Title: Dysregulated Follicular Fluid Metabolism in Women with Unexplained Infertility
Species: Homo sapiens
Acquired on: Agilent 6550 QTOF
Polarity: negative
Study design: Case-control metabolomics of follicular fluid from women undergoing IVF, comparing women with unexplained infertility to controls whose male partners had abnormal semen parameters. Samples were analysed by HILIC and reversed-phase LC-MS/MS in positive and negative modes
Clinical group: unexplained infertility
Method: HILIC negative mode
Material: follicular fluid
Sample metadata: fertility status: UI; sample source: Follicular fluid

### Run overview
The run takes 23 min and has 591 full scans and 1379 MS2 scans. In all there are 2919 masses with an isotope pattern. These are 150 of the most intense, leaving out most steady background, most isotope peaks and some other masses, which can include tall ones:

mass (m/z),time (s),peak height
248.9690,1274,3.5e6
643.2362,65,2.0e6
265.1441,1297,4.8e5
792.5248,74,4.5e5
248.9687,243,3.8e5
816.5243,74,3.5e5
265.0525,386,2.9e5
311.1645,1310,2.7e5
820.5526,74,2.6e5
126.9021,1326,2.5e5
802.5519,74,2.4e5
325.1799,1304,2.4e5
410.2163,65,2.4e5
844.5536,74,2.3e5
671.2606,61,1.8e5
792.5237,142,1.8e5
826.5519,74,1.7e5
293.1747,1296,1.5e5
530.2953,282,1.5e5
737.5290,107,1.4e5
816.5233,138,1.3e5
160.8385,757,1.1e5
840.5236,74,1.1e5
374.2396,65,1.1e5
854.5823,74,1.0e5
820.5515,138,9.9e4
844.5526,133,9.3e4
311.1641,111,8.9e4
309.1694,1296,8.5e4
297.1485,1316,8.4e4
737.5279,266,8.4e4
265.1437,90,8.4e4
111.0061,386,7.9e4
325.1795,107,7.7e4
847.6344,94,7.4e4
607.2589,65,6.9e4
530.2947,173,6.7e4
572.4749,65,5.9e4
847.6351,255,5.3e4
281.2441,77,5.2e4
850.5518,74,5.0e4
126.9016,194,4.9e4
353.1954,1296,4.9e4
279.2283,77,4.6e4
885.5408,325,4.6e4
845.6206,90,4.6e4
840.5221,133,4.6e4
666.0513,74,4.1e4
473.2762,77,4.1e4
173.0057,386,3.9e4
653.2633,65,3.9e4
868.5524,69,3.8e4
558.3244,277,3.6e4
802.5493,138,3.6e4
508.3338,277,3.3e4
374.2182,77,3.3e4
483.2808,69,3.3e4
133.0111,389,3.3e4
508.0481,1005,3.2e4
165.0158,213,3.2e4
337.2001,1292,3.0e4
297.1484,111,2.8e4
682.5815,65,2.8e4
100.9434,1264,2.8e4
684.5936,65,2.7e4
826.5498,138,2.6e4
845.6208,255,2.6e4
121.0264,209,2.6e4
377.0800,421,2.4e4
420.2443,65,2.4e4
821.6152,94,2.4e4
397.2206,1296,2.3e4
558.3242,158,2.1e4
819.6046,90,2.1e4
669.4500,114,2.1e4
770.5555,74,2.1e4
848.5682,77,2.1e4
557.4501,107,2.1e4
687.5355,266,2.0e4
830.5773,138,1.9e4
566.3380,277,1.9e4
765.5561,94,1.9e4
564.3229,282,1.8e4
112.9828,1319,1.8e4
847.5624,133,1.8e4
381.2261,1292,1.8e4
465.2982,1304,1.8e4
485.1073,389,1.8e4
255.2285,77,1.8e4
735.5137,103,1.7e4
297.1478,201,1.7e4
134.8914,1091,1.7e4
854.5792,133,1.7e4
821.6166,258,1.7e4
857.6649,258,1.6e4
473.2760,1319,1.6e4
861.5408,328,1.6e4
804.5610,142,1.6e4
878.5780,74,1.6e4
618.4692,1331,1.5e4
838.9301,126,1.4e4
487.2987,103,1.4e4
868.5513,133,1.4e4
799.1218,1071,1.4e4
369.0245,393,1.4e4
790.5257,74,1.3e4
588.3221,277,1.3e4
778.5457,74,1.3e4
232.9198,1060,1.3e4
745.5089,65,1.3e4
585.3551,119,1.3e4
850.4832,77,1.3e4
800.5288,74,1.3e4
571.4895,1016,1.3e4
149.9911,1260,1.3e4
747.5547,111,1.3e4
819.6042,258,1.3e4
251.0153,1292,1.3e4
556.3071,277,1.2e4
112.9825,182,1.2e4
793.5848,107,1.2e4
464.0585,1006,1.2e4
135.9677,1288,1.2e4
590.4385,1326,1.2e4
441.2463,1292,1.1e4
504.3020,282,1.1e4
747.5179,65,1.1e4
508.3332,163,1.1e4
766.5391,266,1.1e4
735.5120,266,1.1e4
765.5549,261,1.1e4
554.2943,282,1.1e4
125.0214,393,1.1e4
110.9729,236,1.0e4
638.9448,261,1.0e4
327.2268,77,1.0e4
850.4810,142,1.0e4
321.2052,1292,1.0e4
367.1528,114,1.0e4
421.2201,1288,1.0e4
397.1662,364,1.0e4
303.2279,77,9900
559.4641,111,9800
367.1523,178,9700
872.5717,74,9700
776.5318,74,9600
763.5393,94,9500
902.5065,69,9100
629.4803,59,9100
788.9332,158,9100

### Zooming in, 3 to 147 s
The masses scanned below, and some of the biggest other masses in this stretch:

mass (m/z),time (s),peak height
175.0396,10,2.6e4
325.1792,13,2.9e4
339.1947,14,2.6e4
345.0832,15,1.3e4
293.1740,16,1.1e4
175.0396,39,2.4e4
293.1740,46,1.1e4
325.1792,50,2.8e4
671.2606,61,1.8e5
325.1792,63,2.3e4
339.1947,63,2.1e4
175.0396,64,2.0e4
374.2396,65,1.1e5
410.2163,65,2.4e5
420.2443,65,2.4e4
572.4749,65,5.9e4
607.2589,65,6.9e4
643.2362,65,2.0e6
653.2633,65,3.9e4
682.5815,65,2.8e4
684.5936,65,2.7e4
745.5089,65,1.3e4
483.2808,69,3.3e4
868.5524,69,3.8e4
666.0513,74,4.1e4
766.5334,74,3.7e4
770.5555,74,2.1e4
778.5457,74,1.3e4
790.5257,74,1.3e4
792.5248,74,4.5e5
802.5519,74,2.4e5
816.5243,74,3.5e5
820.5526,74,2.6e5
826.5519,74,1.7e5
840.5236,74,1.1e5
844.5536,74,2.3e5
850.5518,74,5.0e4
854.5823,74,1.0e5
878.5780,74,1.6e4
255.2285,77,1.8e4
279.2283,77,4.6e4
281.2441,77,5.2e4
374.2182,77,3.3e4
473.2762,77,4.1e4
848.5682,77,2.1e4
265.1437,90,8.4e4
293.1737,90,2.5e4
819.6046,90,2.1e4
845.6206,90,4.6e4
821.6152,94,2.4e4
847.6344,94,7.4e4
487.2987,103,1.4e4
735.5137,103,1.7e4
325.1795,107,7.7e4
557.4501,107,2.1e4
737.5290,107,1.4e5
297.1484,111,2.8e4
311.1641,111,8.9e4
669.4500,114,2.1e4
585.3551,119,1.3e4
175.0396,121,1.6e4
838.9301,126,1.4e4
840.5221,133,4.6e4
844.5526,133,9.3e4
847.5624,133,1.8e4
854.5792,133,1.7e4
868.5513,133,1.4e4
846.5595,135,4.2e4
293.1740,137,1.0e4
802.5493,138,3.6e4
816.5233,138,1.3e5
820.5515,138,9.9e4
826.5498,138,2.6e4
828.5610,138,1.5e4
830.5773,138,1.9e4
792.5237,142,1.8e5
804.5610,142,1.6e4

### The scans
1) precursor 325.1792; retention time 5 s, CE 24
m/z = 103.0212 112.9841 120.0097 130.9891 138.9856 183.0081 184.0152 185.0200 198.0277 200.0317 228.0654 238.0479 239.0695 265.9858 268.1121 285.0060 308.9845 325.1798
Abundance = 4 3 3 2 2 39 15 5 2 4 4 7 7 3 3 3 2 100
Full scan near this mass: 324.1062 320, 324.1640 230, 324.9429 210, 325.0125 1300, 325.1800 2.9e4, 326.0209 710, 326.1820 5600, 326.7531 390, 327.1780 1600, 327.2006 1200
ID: Candidate ion formulas, none certain: C21H25O3-, score 0.50.

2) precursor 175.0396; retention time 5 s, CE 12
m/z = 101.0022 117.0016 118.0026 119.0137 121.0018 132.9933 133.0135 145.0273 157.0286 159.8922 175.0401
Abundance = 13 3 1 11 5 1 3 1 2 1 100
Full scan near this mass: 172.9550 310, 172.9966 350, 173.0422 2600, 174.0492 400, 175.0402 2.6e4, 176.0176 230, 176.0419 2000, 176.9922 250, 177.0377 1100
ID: Composition C10H7O3-; not identified further. A better scan would help confirm this.

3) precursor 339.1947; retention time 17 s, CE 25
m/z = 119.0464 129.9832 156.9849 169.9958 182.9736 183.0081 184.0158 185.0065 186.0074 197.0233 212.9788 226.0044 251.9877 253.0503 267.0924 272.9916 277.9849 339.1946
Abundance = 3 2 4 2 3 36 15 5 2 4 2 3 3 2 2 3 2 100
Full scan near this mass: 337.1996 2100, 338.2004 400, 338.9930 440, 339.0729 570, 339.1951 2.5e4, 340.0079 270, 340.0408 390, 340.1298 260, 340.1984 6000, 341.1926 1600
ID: Best ion formula, uncertain: C22H27O3-. (p = 0.59)

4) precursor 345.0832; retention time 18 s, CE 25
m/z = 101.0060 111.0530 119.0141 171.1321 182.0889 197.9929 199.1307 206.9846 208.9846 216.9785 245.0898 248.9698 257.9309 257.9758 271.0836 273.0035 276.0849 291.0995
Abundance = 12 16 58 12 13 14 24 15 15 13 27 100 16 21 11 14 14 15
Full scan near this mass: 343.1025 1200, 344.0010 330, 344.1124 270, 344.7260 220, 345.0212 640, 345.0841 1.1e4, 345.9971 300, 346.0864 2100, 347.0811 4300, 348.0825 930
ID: Losses from the precursor: C2H2O3 to 271.0836.

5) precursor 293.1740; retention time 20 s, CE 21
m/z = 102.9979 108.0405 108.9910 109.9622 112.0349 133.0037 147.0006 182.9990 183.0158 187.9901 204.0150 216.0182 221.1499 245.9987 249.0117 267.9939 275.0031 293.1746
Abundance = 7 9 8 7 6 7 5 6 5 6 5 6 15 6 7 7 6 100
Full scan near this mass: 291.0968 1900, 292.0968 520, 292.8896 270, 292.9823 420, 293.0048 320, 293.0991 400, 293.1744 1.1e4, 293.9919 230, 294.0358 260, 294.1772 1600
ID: Best ion formula, uncertain: C17H25O4-.

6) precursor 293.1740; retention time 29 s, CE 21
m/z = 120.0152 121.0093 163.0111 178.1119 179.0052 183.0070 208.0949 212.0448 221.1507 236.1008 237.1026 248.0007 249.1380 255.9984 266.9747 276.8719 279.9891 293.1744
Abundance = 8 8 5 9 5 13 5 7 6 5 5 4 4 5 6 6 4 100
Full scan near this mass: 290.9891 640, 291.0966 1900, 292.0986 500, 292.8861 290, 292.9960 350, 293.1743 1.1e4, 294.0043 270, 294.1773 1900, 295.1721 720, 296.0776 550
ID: Best ion formula, uncertain: C17H25O4-.

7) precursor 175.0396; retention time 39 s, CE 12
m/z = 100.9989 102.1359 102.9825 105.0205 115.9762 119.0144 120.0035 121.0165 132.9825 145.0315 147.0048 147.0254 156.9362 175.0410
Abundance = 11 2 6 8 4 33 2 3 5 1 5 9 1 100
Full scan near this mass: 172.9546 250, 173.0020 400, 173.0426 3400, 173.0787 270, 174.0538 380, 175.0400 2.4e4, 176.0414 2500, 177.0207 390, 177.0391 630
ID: Likely calcium adduct ion: CaC4H11N2O3-. A better scan would help confirm this. (p = 0.80)

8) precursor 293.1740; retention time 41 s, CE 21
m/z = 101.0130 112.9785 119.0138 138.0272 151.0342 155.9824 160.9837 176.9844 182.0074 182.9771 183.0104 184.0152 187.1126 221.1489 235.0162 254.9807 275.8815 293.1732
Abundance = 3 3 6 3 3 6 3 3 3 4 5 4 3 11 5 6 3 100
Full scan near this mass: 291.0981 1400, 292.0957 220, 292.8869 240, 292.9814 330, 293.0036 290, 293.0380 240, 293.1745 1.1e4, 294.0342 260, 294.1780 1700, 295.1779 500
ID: Best ion formula, uncertain: C17H25O4-.

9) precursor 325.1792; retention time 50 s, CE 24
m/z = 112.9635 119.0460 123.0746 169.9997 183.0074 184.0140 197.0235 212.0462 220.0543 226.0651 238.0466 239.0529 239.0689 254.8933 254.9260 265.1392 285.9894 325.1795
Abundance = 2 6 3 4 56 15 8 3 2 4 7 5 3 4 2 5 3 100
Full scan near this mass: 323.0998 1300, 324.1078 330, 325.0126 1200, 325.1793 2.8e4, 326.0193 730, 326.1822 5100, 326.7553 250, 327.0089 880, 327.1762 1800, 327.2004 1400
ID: Likely iron adduct ion: FeC12H33N2O4-. (p = 0.54)

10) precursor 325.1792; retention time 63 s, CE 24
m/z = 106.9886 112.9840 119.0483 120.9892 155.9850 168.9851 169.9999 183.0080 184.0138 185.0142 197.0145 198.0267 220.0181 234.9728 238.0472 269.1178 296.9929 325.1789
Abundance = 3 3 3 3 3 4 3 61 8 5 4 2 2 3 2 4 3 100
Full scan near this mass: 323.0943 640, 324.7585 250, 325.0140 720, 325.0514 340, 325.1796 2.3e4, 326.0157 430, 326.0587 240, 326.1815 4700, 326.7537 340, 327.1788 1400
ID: Best ion formula, uncertain: C21H25O3-. (p = 0.54).
Annotated peaks:
  m/z 325.1789 precursor
  m/z 119.0483 C8H7O-

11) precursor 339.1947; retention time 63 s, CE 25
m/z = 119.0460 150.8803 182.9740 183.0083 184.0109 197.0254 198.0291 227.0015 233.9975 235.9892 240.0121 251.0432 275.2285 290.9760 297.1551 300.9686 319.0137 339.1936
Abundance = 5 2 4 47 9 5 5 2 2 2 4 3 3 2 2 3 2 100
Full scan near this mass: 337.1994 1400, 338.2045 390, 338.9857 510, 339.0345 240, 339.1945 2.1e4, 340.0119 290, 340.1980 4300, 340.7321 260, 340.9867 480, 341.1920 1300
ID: Best ion formula, uncertain: C22H27O3-. (p = 0.57)

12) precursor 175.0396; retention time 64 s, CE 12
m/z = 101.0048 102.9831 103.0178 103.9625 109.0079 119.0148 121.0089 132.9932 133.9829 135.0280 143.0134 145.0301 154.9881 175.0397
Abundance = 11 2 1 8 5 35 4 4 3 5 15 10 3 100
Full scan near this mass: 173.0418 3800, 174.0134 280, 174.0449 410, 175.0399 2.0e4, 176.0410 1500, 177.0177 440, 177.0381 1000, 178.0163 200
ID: Likely calcium adduct ion: CaC4H11N2O3-. (p = 0.82)

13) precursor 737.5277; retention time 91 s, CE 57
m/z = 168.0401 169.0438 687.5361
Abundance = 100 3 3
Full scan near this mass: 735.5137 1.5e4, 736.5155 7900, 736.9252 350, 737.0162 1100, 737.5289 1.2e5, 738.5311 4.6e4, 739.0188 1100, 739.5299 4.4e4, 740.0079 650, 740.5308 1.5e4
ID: Best ion formula, uncertain: C39H77ClN2O6P-. What was isolated is the M+2 isotope of that ion.

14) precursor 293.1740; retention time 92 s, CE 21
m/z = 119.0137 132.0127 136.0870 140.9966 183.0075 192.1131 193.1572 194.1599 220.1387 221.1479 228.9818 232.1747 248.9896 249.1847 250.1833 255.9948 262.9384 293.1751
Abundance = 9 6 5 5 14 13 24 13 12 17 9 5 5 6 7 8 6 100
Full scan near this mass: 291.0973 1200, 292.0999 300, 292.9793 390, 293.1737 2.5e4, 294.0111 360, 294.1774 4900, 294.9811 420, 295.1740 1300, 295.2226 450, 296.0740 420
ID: Ion C17H25O4-, likely [M-H]- of C17H26O4; structure open.

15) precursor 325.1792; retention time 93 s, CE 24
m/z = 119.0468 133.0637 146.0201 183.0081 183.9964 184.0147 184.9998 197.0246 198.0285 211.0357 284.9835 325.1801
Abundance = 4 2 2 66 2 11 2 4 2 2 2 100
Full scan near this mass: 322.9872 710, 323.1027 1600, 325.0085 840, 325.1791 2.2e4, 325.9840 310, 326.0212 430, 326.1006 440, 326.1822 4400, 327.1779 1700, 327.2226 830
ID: Likely iron adduct ion: FeC12H33N2O4-. (p = 0.54)

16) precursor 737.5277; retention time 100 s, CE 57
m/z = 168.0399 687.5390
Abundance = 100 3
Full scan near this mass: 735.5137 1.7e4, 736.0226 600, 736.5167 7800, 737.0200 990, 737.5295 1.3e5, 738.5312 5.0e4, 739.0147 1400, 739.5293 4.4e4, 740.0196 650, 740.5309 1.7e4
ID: Best ion formula, uncertain: C39H77ClN2O6P-. What was isolated is the M+2 isotope of that ion.

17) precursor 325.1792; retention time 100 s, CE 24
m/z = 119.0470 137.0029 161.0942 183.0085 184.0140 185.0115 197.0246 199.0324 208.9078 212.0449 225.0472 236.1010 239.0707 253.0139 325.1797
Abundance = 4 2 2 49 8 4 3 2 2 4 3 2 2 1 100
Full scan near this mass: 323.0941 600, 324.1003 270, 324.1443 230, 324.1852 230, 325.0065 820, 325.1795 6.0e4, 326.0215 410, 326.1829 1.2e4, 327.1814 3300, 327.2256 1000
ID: Best ion formula, uncertain: C21H25O3-. A better scan would help confirm this.

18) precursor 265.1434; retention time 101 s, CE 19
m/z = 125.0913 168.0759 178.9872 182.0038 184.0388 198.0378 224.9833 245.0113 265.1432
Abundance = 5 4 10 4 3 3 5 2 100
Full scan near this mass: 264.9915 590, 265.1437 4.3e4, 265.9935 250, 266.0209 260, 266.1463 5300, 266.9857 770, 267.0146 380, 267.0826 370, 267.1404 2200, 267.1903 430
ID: Best ion formula, uncertain: C15H21O4-. A better scan would help confirm this.

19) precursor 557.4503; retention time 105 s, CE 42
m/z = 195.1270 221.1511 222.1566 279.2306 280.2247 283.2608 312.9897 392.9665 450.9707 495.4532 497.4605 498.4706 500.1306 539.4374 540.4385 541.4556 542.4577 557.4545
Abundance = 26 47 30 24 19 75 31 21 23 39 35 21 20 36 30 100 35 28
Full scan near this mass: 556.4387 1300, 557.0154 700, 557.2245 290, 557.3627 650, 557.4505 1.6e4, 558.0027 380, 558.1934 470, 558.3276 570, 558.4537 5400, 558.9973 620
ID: Best ion formula, uncertain: C36H61O4-. A better scan would help confirm this. Much of the strong signal is not assigned to this ion.

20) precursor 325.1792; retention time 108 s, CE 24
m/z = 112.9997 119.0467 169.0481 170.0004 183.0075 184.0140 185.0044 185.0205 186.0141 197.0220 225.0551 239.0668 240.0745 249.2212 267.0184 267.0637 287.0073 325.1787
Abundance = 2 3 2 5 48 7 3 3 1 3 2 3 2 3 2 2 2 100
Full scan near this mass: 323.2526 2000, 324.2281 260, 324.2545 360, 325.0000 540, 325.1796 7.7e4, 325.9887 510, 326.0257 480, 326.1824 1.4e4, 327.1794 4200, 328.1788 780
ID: Likely iron adduct ion: FeC12H33N2O4-. (p = 0.54)

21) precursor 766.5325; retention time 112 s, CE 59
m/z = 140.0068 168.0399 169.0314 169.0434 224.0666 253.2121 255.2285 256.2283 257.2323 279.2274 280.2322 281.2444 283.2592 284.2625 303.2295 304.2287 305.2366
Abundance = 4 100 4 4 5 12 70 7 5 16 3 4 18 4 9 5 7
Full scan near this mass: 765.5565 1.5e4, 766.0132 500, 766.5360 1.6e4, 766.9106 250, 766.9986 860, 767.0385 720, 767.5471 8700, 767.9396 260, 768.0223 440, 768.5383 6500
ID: Best ion formula, uncertain: C43H77NO8P-. The call may need more than this one scan.

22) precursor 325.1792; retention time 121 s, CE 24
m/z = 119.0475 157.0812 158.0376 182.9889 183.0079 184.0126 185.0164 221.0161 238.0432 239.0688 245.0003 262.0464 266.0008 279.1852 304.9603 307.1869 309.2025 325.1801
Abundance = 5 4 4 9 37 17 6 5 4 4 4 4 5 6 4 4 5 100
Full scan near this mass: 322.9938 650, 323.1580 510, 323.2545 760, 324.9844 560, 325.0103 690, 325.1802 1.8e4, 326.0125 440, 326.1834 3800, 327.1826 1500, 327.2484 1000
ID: Best ion formula, uncertain: C21H25O3-.

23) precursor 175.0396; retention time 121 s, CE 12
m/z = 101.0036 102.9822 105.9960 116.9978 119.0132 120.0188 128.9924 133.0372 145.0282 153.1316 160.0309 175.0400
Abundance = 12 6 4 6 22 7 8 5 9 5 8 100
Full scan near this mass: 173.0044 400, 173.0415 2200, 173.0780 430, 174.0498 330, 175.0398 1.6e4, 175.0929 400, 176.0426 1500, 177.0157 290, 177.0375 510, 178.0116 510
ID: Likely calcium adduct ion: CaC5H10N3Na-. (p = 0.59)

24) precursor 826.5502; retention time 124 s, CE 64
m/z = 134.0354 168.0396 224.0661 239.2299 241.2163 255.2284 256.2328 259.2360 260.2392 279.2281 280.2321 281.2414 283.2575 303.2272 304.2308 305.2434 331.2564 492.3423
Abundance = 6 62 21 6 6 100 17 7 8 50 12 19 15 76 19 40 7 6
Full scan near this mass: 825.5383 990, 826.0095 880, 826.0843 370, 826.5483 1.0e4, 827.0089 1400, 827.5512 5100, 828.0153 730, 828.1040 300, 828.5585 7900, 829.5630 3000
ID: Composition C45H81NO10P-; not identified further.

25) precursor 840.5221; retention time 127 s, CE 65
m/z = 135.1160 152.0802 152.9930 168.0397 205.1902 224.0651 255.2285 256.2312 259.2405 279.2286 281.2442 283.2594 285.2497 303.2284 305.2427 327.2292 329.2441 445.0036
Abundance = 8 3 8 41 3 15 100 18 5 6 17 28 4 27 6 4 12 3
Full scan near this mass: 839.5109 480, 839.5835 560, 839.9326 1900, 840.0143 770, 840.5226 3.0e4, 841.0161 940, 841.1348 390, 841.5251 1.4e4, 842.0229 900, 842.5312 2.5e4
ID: Low-mass fragments fit 168.0397 C6H6N3O3-, 135.1160 C10H15-.

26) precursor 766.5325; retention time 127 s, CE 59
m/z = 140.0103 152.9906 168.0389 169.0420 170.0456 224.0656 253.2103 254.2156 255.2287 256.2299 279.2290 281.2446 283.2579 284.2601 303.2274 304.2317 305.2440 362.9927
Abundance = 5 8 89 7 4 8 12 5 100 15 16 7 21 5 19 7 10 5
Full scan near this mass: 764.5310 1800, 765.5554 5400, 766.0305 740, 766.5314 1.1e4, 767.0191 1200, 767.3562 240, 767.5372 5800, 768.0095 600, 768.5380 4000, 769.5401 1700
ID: Composition C43H77NO8P-; not identified further.

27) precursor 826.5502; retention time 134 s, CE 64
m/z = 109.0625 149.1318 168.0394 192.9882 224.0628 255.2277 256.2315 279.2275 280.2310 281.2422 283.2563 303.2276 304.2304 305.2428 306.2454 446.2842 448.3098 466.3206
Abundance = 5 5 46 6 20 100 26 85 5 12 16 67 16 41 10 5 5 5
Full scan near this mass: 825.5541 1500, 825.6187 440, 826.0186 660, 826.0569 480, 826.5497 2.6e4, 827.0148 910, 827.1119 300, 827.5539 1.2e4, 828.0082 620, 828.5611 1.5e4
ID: Composition C45H81NO10P-; not identified further.

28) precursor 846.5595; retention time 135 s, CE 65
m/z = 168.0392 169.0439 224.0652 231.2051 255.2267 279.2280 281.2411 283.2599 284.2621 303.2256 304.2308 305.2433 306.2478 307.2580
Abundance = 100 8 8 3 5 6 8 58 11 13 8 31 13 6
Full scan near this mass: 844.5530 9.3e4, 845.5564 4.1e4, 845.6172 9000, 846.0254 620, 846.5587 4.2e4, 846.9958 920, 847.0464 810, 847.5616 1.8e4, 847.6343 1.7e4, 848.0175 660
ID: Best ion formula, uncertain: C48H81NO9P-.

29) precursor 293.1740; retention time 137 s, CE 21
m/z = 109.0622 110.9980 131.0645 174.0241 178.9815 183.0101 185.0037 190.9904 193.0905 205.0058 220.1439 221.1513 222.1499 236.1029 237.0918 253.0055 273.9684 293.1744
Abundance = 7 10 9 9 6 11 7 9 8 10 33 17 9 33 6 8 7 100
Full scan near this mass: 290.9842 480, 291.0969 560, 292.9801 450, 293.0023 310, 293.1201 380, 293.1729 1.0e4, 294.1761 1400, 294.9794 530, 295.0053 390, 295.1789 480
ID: Composition C17H25O4-; not identified further.

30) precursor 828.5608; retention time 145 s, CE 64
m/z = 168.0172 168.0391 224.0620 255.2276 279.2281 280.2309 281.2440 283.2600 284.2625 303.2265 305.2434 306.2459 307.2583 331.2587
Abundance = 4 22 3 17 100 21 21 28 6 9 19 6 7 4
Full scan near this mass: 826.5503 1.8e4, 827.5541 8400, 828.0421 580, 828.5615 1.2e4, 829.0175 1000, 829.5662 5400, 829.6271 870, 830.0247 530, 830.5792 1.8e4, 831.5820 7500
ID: Best ion formula, uncertain: C45H81NO10P-. What was isolated is the M+2 isotope of that ion.

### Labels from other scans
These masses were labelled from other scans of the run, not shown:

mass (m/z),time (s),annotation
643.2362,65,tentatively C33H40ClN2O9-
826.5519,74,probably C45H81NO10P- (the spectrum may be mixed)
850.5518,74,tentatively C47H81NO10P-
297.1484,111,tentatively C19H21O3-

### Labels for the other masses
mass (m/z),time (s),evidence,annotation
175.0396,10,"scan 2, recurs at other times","probably C10H7O3- (perhaps background, or a peak's tail)"
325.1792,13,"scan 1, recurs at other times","unknown (perhaps background, or a peak's tail)"
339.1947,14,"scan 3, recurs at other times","tentatively C22H27O3- (perhaps background, or a peak's tail)"
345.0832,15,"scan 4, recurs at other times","unknown (perhaps background, or a peak's tail)"
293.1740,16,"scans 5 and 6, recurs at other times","tentatively C17H25O4- (perhaps background, or a peak's tail)"
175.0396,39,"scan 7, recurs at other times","probably a calcium adduct ion (perhaps background, or a peak's tail)"
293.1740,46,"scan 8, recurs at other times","tentatively C17H25O4- (perhaps background, or a peak's tail)"
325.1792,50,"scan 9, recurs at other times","probably an iron adduct ion (perhaps background, or a peak's tail)"
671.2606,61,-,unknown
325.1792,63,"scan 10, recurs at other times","tentatively C21H25O3- (perhaps background, or a peak's tail)"
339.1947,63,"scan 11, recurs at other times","tentatively C22H27O3- (perhaps background, or a peak's tail)"
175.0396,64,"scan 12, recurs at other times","probably a calcium adduct ion (perhaps background, or a peak's tail)"
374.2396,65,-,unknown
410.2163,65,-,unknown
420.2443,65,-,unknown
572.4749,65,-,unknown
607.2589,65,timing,probably [M-H]- of the molecule that gives 643.2362 (tentatively C33H40N2O9)
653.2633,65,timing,probably [M+HCOO]- of the molecule that gives 643.2362 (tentatively C33H40N2O9)
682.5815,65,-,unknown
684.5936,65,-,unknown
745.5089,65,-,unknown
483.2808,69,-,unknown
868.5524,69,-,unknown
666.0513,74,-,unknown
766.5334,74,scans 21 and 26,tentatively C43H77NO8P-
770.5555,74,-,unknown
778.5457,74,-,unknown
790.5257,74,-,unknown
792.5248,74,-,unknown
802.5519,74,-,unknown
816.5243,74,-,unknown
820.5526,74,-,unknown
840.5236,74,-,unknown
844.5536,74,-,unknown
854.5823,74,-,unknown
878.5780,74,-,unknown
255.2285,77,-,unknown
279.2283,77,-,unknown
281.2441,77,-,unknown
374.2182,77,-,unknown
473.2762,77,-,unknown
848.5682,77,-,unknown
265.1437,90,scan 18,tentatively C15H21O4-
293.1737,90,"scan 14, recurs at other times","probably C17H26O4 [M-H]- (perhaps background, or a peak's tail)"
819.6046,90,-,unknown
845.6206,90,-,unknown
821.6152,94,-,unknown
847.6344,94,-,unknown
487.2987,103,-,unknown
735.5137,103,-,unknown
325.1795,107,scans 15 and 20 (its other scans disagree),probably an iron adduct ion
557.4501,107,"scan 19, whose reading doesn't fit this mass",unknown
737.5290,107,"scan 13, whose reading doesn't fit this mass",unknown
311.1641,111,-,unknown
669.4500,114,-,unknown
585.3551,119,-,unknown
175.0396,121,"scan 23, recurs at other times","probably a calcium adduct ion (perhaps background, or a peak's tail)"
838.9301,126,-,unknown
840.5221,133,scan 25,unknown
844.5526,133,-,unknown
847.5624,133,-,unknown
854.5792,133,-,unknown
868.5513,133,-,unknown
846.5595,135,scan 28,tentatively C48H81NO9P-
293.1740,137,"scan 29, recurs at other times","probably C17H25O4- (perhaps background, or a peak's tail)"
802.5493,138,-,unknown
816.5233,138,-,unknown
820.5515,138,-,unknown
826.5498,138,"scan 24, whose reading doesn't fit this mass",unknown
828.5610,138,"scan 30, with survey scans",probably an isotope peak of 826.5498
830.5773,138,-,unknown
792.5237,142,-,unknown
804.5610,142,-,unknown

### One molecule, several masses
- At 65 s, 3 masses probably come from one molecule, C33H40N2O9: 643.2362 [M+Cl]-, 607.2589 [M-H]- and 653.2633 [M+HCOO]-.